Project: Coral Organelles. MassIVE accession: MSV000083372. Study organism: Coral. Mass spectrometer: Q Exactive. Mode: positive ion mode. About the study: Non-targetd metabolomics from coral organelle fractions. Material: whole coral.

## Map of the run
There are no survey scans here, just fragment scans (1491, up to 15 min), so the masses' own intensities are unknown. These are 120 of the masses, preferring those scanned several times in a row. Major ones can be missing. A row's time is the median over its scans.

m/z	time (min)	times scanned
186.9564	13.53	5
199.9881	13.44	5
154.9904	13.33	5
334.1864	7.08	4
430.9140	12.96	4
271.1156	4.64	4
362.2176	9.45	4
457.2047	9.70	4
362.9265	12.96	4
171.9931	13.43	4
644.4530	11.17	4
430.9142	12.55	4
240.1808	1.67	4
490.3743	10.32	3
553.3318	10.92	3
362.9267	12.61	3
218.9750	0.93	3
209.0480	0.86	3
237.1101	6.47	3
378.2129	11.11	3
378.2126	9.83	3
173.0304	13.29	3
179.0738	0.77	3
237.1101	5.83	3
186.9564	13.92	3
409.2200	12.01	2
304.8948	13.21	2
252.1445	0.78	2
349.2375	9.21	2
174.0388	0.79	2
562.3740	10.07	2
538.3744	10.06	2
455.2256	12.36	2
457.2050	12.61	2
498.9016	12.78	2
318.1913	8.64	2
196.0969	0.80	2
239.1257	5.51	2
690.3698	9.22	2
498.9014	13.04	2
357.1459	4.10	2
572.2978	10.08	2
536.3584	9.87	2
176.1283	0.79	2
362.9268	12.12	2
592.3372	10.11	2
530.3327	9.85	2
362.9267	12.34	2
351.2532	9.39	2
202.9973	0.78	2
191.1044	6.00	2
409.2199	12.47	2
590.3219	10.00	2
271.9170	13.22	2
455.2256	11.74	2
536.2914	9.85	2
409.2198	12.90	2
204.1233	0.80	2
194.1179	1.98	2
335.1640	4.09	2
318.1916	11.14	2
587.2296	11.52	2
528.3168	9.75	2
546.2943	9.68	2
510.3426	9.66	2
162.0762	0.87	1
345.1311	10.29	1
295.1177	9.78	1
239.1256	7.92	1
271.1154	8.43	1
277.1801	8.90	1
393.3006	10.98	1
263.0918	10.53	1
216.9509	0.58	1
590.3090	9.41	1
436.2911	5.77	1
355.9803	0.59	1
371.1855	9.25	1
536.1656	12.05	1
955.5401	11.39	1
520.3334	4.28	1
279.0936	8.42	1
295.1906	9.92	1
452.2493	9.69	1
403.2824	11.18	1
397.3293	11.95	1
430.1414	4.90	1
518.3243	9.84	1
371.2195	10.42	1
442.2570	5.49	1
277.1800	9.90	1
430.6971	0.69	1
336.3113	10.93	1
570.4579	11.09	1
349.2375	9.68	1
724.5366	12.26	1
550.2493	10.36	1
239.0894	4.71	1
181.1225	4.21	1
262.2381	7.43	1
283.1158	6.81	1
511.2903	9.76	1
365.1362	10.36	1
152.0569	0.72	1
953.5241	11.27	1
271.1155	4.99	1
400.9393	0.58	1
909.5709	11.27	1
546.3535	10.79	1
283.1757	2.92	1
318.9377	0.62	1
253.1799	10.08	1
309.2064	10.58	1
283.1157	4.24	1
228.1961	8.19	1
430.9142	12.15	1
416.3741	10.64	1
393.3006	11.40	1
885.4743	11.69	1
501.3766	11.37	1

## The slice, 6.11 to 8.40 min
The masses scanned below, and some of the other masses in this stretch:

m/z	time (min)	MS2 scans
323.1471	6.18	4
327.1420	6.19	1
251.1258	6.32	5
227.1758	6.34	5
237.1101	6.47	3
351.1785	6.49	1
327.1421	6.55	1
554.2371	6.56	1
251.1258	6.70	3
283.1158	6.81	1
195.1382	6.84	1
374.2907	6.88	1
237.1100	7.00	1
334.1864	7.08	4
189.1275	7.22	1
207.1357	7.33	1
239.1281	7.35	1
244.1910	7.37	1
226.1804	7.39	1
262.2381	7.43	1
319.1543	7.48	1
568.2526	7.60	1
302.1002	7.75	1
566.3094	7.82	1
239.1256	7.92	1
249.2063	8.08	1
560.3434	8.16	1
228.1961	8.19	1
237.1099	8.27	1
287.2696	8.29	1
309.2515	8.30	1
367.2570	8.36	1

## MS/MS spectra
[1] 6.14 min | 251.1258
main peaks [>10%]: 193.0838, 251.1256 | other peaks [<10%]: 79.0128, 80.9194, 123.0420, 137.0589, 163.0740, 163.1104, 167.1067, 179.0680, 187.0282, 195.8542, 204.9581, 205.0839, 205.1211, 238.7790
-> C12H20NaO4+; most likely C12H20O4 as [M+Na]+. No structure assigned. This scan alone may not settle the call. Confidence 0.89.
Fragment ions: m/z 193.0838 C9H14NaO3+ loss of C3H6O; m/z 205.0839 C10H14NaO3+ loss of C2H6O; m/z 251.1256 C12H20NaO4+ precursor

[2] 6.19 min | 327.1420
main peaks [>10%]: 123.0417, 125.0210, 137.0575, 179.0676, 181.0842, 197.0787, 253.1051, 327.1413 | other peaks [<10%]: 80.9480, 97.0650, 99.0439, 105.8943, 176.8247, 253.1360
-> C14H24NaO7+; most likely C14H24O7 as [M+Na]+. No structure assigned. Confidence 0.85.
Fragment ions: m/z 97.0650 C6H9O+; m/z 99.0439 C5H7O2+; m/z 125.0210 C4H6NaO3+; m/z 137.0575 C6H10NaO2+; m/z 179.0676 C8H12NaO3+; m/z 181.0842 C8H14NaO3+; m/z 197.0787 C8H14NaO4+; m/z 253.1051 C11H18NaO5+ loss of C3H6O2; m/z 327.1413 C14H24NaO7+ precursor

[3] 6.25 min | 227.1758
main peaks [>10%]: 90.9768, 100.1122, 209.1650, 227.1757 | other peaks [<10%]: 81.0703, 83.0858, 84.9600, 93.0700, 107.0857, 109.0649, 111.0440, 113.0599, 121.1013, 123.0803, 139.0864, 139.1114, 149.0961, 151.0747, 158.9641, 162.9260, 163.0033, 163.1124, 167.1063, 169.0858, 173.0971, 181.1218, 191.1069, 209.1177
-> Tentatively 1,8-diazacyclotetradecane-2,7-dione, O=C1CCCCC(=O)NCCCCCCN1 (C12H22N2O2, [M+H]+). This scan alone may not settle the call. Confidence 0.59.
Possible structures for C12H22N2O2 [M+H]+ (probability): 1,8-diazacyclotetradecane-2,7-dione, O=C1CCCCC(=O)NCCCCCCN1 (59%); other (41%)
Fragment ions: m/z 83.0858 C6H11+; m/z 100.1122 C6H14N+; m/z 209.1650 C12H21N2O+ loss of H2O; m/z 227.1757 C12H23N2O2+ precursor

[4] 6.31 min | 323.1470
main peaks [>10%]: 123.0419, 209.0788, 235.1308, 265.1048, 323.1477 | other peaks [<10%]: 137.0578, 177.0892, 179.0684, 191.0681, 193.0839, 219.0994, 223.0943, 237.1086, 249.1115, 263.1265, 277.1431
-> C15H24NaO6+; most likely C15H24O6 as [M+Na]+. No structure assigned. Confidence 0.88.
Fragment ions: m/z 137.0578 C6H10NaO2+; m/z 177.0892 C9H14NaO2+; m/z 179.0684 C8H12NaO3+; m/z 191.0681 C9H12NaO3+; m/z 193.0839 C9H14NaO3+; m/z 209.0788 C9H14NaO4+; m/z 219.0994 C11H16NaO3+; m/z 223.0943 C10H16NaO4+; m/z 235.1308 C12H20NaO3+ loss of C3H4O3; m/z 249.1115 C14H17O4+; m/z 263.1265 C13H20NaO4+ loss of C2H4O2; m/z 265.1048 C12H18NaO5+ loss of C3H6O; m/z 323.1477 C15H24NaO6+ precursor

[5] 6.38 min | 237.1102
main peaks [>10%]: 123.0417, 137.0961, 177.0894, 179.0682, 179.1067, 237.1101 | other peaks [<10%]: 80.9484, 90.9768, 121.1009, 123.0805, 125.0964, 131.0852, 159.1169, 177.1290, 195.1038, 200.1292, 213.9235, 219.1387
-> C11H18NaO4+; most likely C11H18O4 as [M+Na]+. No structure assigned. Confidence 0.79.
Fragment ions: m/z 121.1009 C9H13+; m/z 125.0964 C8H13O+; m/z 131.0852 C10H11+; m/z 137.0961 C9H13O+; m/z 177.0894 C9H14NaO2+ loss of C2H4O2; m/z 179.0682 C8H12NaO3+ loss of C3H6O; m/z 179.1067 C11H15O2+; m/z 237.1101 C11H18NaO4+ precursor

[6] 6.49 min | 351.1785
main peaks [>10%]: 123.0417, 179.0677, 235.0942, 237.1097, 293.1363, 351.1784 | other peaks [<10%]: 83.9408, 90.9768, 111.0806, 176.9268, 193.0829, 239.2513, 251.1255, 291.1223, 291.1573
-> C17H28NaO6+; most likely C17H28O6 as [M+Na]+. No structure assigned. Confidence 0.84.
Fragment ions: m/z 111.0806 C7H11O+; m/z 179.0677 C8H12NaO3+; m/z 193.0829 C9H14NaO3+; m/z 235.0942 C11H16NaO4+; m/z 237.1097 C11H18NaO4+; m/z 251.1255 C12H20NaO4+; m/z 291.1573 C15H24NaO4+ loss of C2H4O2; m/z 293.1363 C14H22NaO5+ loss of C3H6O; m/z 351.1784 C17H28NaO6+ precursor

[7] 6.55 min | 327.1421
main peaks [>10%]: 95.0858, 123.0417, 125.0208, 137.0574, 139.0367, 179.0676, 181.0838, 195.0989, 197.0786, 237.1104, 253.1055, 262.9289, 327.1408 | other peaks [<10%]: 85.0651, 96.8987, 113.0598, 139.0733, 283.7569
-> C14H24NaO7+; most likely C14H24O7 as [M+Na]+. No structure assigned. Confidence 0.84.
Fragment ions: m/z 85.0651 C5H9O+; m/z 95.0858 C7H11+; m/z 113.0598 C6H9O2+; m/z 125.0208 C4H6NaO3+; m/z 137.0574 C6H10NaO2+; m/z 139.0367 C5H8NaO3+; m/z 139.0733 C6H12NaO2+; m/z 179.0676 C8H12NaO3+; m/z 181.0838 C8H14NaO3+; m/z 195.0989 C9H16NaO3+; m/z 197.0786 C8H14NaO4+; m/z 237.1104 C11H18NaO4+ loss of C3H6O3; m/z 253.1055 C11H18NaO5+ loss of C3H6O2; m/z 327.1408 C14H24NaO7+ precursor

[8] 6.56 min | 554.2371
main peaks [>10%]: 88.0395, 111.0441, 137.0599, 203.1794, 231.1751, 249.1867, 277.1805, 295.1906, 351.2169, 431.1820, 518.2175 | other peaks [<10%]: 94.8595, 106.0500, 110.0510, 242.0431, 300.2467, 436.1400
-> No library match. Formula: undetermined. Small ions: 111.0441 C6H7O2+, 106.0500 C3H8NO3+, 88.0395 C3H6NO2+.

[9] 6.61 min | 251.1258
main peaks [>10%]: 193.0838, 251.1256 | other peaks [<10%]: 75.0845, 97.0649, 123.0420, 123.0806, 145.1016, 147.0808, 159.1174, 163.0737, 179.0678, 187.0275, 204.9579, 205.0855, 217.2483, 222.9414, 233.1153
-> C12H20NaO4+; most likely C12H20O4 as [M+Na]+. No structure assigned. Confidence 0.73.
Fragment ions: m/z 147.0808 C10H11O+; m/z 193.0838 C9H14NaO3+ loss of C3H6O; m/z 251.1256 C12H20NaO4+ precursor

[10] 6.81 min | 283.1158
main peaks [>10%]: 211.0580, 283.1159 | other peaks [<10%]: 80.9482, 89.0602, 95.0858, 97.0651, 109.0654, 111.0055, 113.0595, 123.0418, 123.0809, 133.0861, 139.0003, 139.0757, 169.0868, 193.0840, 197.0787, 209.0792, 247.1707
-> C12H20NaO6+; most likely C12H20O6 as [M+Na]+. No structure assigned. Confidence 0.97.
Fragment ions: m/z 89.0602 C4H9O2+; m/z 95.0858 C7H11+; m/z 97.0651 C6H9O+; m/z 109.0654 C7H9O+; m/z 111.0055 C3H4NaO3+; m/z 113.0595 C6H9O2+; m/z 133.0861 C6H13O3+; m/z 139.0003 C4H4NaO4+; m/z 139.0757 C8H11O2+; m/z 169.0868 C9H13O3+; m/z 193.0840 C9H14NaO3+ loss of C3H6O3; m/z 197.0787 C8H14NaO4+ loss of C4H6O2; m/z 209.0792 C9H14NaO4+ loss of C3H6O2; m/z 211.0580 C8H12NaO5+ loss of C4H8O; m/z 283.1159 C12H20NaO6+ precursor

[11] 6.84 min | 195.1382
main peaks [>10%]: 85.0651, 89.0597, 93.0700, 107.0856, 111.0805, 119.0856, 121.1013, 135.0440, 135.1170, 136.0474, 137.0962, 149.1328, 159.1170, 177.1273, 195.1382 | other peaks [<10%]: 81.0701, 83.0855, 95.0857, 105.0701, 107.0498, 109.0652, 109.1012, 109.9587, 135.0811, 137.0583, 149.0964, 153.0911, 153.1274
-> Ion formula C12H19O2+; adduct and structure open. Confidence 1.00.
Possible structures for C12H18O2 [M+H]+ (probability): 3,4,4-trimethyl-5-(2-oxopropyl)cyclohex-2-en-1-one, CC(=O)CC1CC(=O)C=C(C)C1(C)C (11%); 7,7-dimethyl-1-(2-oxopropyl)bicyclo[2.2.1]heptan-2-one, CC(=O)CC12CCC(CC1=O)C2(C)C (7%); other (82%)
Fragment ions: m/z 83.0855 C6H11+; m/z 85.0651 C5H9O+; m/z 93.0700 C7H9+; m/z 95.0857 C7H11+; m/z 107.0856 C8H11+ loss of C4H8O2; m/z 109.1012 C8H13+ loss of C4H6O2; m/z 111.0805 C7H11O+ loss of C5H8O; m/z 119.0856 C9H11+ loss of C3H8O2; m/z 121.1013 C9H13+ loss of C3H6O2; m/z 135.1170 C10H15+ loss of C2H4O2; m/z 137.0962 C9H13O+ loss of C3H6O; m/z 149.0964 C10H13O+ loss of C2H6O; m/z 149.1328 C11H17+ loss of CH2O2; m/z 153.0911 C9H13O2+ loss of C3H6; m/z 153.1274 C10H17O+ loss of C2H2O; m/z 159.1170 C12H15+ loss of 2 H2O; m/z 177.1273 C12H17O+ loss of H2O; m/z 195.1382 C12H19O2+ precursor

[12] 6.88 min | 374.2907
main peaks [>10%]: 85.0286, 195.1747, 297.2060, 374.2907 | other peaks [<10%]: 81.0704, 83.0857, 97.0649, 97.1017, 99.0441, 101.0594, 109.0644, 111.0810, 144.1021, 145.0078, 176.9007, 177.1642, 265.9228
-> [M+H]+ of CAR 13:0;O, C20H39NO5 (rule-based lipid annotation).
Fragment ions: m/z 81.0704 C6H9+; m/z 85.0286 C4H5O2+; m/z 97.1017 C7H13+; m/z 144.1021 C7H14NO2+; m/z 177.1642 C13H21+; m/z 195.1747 C13H23O+; m/z 297.2060 C17H29O4+; m/z 374.2907 C20H40NO5+ precursor

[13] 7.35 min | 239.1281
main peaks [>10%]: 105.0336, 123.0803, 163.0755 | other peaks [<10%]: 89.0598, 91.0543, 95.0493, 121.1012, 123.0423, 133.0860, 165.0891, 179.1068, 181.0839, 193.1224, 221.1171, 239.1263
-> C13H19O4+; most likely C13H18O4 as [M+H]+. No structure assigned. Confidence 0.97.
Fragment ions: m/z 89.0598 C4H9O2+; m/z 105.0336 C7H5O+; m/z 163.0755 C10H11O2+ loss of C3H8O2; m/z 239.1263 C13H19O4+ precursor

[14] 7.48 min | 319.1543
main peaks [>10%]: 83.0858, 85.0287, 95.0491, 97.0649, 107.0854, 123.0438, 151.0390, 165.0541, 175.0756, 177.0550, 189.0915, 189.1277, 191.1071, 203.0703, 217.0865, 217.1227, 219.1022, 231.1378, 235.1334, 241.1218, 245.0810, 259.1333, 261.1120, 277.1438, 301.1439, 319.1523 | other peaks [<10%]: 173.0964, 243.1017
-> C18H23O5+; most likely C18H22O5 as [M+H]+. No structure assigned. Confidence 0.89.
Fragment ions: m/z 83.0858 C6H11+; m/z 85.0287 C4H5O2+; m/z 95.0491 C6H7O+; m/z 97.0649 C6H9O+; m/z 107.0854 C8H11+; m/z 151.0390 C8H7O3+; m/z 165.0541 C9H9O3+; m/z 173.0964 C12H13O+; m/z 175.0756 C11H11O2+; m/z 177.0550 C10H9O3+; m/z 189.0915 C12H13O2+; m/z 189.1277 C13H17O+; m/z 191.1071 C12H15O2+; m/z 203.0703 C12H11O3+; m/z 217.0865 C13H13O3+; m/z 217.1227 C14H17O2+; m/z 219.1022 C13H15O3+; m/z 231.1378 C15H19O2+ loss of C3H4O3; m/z 235.1334 C14H19O3+ loss of C4H4O2; m/z 241.1218 C16H17O2+ loss of C2H6O3; m/z 243.1017 C15H15O3+ loss of C3H8O2; m/z 245.0810 C14H13O4+ loss of C4H10O; m/z 259.1333 C16H19O3+ loss of C2H4O2; m/z 261.1120 C15H17O4+ loss of C3H6O; m/z 277.1438 C16H21O4+ loss of C2H2O; m/z 301.1439 C18H21O4+ loss of H2O; m/z 319.1523 C18H23O5+ precursor

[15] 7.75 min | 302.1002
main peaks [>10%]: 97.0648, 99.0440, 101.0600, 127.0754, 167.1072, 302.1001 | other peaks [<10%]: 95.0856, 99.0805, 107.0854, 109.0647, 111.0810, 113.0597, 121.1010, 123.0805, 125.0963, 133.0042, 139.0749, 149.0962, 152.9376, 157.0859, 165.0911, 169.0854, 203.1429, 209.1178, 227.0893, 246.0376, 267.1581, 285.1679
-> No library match. Tentative formulas, best first: C9H21NO8P+, score 0.33; C14H15F3NO3+, score 0.12. Precursor loses C4H8 to 246.0376. Small ions: 167.1072 C10H15O2+, 157.0859 C8H13O3+, 149.0962 C10H13O+, 127.0754 C7H11O2+, 125.0963 C8H13O+, 121.1010 C9H13+, 113.0597 C6H9O2+, 111.0810 C7H11O+, 109.0647 C7H9O+, 107.0854 C8H11+, 101.0600 C5H9O2+, 99.0805 C6H11O+, 99.0440 C5H7O2+, 97.0648 C6H9O+, 95.0856 C7H11+.

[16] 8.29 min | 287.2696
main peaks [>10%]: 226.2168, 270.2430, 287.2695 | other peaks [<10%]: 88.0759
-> C16H35N2O2+; most likely C16H34N2O2 as [M+H]+. No structure assigned. Confidence 0.99.
Possible structures for C16H34N2O2 [M+H]+ (probability): N-[2-(2-hydroxyethylamino)ethyl]dodecanamide, CCCCCCCCCCCC(=O)NCCNCCO (23%); other (77%)
Fragment ions: m/z 226.2168 C14H28NO+ loss of C2H7NO; m/z 270.2430 C16H32NO2+ loss of NH3; m/z 287.2695 C16H35N2O2+ precursor

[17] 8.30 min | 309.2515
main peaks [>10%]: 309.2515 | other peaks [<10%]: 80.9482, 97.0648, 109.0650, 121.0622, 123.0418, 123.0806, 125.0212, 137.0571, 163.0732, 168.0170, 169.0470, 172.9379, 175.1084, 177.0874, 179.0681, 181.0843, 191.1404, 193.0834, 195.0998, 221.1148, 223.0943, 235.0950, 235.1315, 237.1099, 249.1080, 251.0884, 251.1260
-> Comes out with scan 16, and together they fit one molecule, C16H34N2O2, as [M+H]+ there and [M+Na]+ here. The ion is then C16H34N2NaO2+.

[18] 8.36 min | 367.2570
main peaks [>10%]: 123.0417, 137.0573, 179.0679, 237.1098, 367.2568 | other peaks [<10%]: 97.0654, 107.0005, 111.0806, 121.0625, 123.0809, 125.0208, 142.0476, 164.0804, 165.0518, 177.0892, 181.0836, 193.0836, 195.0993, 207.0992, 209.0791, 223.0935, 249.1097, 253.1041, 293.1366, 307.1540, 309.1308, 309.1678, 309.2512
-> Ion formula probably C18H36N2NaO4+. Confidence 0.51.
Fragment ions: m/z 97.0654 C6H9O+; m/z 111.0806 C7H11O+; m/z 121.0625 C6H10NaO+; m/z 125.0208 C4H6NaO3+; m/z 137.0573 C6H10NaO2+; m/z 142.0476 C4H9NNaO3+; m/z 165.0518 C7H10NaO3+; m/z 177.0892 C9H14NaO2+; m/z 179.0679 C8H12NaO3+; m/z 181.0836 C8H14NaO3+; m/z 193.0836 C9H14NaO3+; m/z 195.0993 C9H16NaO3+; m/z 207.0992 C10H16NaO3+; m/z 209.0791 C9H14NaO4+; m/z 223.0935 C10H16NaO4+; m/z 237.1098 C11H18NaO4+; m/z 309.2512 C16H34N2NaO2+ loss of C2H2O2; m/z 367.2568 C18H36N2NaO4+ precursor

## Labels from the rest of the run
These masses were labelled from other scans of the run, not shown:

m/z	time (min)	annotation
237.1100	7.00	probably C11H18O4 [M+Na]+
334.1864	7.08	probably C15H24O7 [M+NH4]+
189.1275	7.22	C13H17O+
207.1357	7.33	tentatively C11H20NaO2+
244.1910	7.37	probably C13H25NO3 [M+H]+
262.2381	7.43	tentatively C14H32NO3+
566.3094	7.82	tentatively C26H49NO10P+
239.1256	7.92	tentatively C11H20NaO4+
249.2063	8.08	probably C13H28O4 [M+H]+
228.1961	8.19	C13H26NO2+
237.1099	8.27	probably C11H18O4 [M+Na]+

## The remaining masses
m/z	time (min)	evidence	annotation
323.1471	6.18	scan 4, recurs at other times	probably C15H24O6 [M+Na]+ (perhaps background, or a peak's tail)
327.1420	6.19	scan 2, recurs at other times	probably C14H24O7 [M+Na]+ (perhaps background, or a peak's tail)
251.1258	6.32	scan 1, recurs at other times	probably C12H20O4 [M+Na]+ (perhaps background, or a peak's tail)
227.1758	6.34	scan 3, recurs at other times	tentatively 1,8-diazacyclotetradecane-2,7-dione, C12H22N2O2 [M+H]+, usually a lab contaminant (perhaps background, or a peak's tail)
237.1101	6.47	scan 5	probably C11H18O4 [M+Na]+
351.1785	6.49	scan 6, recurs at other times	probably C17H28O6 [M+Na]+ (perhaps background, or a peak's tail)
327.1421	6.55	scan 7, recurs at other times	probably C14H24O7 [M+Na]+ (perhaps background, or a peak's tail)
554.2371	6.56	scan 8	unknown
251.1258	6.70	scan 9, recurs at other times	probably C12H20O4 [M+Na]+ (perhaps background, or a peak's tail)
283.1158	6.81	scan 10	probably C12H20O6 [M+Na]+
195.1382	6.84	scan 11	C12H19O2+
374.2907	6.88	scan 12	CAR 13:0;O, C20H39NO5 [M+H]+
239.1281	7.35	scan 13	probably C13H18O4 [M+H]+
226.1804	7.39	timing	probably [M+H-H2O]+ of the molecule that gives 244.1910 (C13H25NO3)
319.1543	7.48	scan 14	probably C18H22O5 [M+H]+
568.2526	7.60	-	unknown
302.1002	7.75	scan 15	unknown
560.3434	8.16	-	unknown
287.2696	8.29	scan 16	probably C16H34N2O2 [M+H]+
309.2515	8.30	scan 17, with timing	probably [M+Na]+ of the molecule that gives 287.2696 (C16H34N2O2)
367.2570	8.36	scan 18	tentatively C18H36N2NaO4+

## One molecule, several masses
- At 7.37 min, 2 masses probably come from one molecule, C13H25NO3: 244.1910 [M+H]+ and 226.1804 [M+H-H2O]+.
- At 8.29 min, 2 masses probably come from one molecule, C16H34N2O2: 287.2696 [M+H]+ and 309.2515 [M+Na]+.